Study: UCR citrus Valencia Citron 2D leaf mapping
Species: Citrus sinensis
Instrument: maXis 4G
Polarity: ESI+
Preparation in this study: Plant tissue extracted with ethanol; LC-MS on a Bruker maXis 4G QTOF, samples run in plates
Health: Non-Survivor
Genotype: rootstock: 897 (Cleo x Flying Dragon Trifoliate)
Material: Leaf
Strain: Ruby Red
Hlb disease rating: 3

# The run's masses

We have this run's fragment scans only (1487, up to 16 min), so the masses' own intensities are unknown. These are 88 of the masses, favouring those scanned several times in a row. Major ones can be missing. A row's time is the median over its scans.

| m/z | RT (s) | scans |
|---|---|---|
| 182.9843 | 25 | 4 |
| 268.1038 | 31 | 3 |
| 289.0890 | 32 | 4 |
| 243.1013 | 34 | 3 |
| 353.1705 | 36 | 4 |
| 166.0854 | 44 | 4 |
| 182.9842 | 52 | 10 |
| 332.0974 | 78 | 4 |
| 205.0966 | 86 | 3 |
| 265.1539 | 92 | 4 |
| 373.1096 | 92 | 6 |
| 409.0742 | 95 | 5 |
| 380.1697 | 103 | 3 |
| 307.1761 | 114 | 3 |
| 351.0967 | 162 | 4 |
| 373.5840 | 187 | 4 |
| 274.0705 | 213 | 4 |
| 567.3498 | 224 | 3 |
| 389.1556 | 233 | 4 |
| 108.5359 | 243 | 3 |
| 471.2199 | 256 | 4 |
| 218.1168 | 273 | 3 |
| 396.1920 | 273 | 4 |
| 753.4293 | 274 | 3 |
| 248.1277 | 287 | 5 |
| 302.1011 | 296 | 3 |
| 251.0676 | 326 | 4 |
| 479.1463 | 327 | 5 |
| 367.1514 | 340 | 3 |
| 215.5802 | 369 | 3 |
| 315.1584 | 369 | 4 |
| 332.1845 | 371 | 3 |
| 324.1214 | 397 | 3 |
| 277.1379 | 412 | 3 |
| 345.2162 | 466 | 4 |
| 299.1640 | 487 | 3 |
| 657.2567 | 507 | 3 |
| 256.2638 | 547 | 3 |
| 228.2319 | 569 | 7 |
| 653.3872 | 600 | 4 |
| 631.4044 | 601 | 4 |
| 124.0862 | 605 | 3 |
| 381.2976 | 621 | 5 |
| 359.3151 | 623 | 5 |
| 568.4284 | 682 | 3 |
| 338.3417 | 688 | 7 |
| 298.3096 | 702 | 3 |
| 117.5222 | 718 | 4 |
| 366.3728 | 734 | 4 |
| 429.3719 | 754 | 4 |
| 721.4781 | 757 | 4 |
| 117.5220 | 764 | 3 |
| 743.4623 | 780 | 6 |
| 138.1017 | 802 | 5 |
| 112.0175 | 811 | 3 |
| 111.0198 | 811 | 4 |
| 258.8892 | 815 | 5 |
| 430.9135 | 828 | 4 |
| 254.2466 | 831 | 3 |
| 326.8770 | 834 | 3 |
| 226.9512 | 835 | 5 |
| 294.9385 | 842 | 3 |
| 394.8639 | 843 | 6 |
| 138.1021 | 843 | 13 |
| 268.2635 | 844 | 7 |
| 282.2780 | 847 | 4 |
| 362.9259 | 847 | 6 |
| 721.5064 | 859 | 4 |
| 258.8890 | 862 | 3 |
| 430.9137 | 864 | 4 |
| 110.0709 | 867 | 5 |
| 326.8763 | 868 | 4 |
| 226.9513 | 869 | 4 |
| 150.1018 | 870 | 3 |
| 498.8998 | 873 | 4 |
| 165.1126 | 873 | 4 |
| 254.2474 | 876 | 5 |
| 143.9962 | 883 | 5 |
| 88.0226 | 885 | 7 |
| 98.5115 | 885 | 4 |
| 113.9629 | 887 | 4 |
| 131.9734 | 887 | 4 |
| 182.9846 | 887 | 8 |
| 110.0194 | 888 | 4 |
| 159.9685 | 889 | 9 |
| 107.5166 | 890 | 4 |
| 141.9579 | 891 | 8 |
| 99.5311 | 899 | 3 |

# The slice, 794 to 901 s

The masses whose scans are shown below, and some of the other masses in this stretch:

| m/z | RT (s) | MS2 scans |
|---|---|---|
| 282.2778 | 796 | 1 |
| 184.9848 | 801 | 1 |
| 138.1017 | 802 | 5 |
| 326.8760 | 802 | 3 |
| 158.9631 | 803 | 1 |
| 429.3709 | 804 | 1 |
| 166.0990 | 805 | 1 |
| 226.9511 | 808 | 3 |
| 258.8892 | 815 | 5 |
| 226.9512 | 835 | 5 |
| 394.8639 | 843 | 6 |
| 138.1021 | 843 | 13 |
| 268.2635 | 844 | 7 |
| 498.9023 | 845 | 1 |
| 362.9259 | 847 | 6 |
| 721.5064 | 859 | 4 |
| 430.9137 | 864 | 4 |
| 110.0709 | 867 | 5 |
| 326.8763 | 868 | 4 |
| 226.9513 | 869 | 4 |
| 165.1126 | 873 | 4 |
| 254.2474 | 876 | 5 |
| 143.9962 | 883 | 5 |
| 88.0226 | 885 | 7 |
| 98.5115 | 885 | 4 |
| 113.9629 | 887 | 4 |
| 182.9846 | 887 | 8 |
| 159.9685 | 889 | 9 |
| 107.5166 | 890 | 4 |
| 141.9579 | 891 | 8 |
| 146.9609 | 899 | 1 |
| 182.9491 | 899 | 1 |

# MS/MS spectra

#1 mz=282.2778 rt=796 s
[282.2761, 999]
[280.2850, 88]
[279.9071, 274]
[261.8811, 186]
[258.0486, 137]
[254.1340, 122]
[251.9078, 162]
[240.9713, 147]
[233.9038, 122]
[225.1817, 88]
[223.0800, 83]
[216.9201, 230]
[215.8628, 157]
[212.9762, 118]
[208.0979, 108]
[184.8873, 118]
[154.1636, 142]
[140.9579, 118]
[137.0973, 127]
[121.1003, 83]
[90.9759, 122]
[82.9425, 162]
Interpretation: Best ion formula, uncertain: C18H36NO+. This scan alone may not settle the call. Some main peaks are unassigned, so the spectrum may be mixed.

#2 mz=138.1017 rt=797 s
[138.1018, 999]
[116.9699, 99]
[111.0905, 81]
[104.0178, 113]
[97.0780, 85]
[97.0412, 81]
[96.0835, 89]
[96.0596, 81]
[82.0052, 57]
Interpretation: Composition C7H12N3+; not identified further. This scan alone may not settle the call.

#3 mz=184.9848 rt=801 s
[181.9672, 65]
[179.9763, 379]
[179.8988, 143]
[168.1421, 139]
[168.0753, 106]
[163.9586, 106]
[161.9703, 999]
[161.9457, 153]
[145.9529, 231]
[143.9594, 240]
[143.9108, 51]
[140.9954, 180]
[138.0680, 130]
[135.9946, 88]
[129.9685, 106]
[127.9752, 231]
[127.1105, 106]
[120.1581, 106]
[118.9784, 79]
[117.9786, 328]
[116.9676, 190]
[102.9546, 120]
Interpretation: Likely inorganic or metal-containing ion. (p = 0.80)

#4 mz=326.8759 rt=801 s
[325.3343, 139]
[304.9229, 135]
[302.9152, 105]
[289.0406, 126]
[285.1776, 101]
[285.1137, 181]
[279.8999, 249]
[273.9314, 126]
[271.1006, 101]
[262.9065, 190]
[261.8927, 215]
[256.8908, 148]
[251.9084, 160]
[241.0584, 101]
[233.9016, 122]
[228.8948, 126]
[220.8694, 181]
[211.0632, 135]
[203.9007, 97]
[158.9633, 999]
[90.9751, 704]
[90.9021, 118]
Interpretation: Likely inorganic or metal-containing ion. This scan alone may not settle the call. (p = 0.62)

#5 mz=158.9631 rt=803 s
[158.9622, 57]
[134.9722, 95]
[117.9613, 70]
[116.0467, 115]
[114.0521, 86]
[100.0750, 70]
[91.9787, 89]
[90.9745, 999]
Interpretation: Likely salt cluster ion. This scan alone may not settle the call. (p = 0.95)

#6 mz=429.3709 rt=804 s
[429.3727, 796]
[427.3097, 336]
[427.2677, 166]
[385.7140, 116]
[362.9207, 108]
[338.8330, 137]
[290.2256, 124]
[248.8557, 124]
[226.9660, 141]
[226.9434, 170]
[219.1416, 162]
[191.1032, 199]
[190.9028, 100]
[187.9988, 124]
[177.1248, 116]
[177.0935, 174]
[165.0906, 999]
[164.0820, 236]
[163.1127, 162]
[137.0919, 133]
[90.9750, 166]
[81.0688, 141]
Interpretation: Best ion formula, uncertain: C29H49O2+.

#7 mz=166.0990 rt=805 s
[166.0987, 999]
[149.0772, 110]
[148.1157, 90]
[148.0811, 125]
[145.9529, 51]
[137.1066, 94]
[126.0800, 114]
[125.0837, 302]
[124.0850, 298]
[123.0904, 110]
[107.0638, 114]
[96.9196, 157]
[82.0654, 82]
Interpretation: Best ion formula, uncertain: C8H12N3O+. This scan alone may not settle the call.

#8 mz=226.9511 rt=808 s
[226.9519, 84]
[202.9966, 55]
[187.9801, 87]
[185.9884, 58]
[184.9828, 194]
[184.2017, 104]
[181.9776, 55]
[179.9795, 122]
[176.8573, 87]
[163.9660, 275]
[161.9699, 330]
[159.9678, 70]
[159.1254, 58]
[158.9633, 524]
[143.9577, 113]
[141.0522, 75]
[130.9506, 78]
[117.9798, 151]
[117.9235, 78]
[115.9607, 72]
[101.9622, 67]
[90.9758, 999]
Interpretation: Likely salt cluster ion. This scan alone may not settle the call. (p = 0.78)

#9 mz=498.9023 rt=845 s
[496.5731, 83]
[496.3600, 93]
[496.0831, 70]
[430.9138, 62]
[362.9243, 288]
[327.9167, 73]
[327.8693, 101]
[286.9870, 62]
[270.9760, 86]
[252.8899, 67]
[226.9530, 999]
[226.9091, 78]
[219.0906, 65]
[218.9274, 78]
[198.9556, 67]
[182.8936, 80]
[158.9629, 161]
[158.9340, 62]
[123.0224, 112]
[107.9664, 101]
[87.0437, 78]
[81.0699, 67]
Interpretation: By mass alone: 87.0437 C4H7O2+, 81.0699 C6H9+. Formula: undetermined. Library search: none.

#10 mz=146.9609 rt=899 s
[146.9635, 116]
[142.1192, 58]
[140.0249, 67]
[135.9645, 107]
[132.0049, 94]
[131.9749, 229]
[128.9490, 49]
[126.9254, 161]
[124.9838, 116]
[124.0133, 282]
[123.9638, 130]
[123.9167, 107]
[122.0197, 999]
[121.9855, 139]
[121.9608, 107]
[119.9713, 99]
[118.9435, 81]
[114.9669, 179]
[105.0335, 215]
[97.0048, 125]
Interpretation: Best ion formula, uncertain: C2H5Cl2O3+. This ion alone may not settle the call. Some main peaks are unassigned, so the spectrum may be mixed.

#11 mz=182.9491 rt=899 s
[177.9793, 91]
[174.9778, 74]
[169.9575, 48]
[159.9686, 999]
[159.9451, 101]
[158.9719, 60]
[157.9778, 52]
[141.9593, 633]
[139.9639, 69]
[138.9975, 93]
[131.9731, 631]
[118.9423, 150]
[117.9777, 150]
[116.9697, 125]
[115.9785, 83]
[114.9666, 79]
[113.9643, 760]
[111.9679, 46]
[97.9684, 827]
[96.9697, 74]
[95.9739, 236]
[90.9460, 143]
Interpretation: Likely inorganic or metal-containing ion. (p = 0.80)

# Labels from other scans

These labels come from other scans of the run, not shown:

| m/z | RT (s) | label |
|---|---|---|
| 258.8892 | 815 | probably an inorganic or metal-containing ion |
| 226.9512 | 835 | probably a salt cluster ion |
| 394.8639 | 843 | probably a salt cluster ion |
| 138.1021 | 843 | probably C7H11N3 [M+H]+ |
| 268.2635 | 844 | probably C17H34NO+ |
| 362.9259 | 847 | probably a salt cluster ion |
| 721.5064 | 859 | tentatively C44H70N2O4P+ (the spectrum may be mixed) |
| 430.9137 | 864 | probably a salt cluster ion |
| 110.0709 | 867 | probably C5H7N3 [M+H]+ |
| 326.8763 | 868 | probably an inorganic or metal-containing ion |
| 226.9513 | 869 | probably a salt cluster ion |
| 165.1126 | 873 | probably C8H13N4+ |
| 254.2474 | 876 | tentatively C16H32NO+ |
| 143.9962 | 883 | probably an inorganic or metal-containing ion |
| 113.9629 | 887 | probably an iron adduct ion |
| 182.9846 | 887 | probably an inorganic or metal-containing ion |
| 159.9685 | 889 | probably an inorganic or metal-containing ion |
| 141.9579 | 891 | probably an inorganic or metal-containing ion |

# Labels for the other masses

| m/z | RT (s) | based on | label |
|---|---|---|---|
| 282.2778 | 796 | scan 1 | tentatively C18H36NO+ (the spectrum may be mixed) |
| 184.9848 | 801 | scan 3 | probably an inorganic or metal-containing ion |
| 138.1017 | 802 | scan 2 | probably C7H12N3+ |
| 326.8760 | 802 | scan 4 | probably an inorganic or metal-containing ion |
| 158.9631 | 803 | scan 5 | probably a salt cluster ion |
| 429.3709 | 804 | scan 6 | tentatively C29H49O2+ |
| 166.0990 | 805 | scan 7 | tentatively C8H12N3O+ |
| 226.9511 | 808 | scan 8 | probably a salt cluster ion |
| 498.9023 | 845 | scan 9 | unknown |
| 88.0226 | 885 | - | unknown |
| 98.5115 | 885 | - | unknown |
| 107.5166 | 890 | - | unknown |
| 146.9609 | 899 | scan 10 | tentatively C2H5Cl2O3+ (the spectrum may be mixed) |
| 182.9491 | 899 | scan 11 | probably an inorganic or metal-containing ion |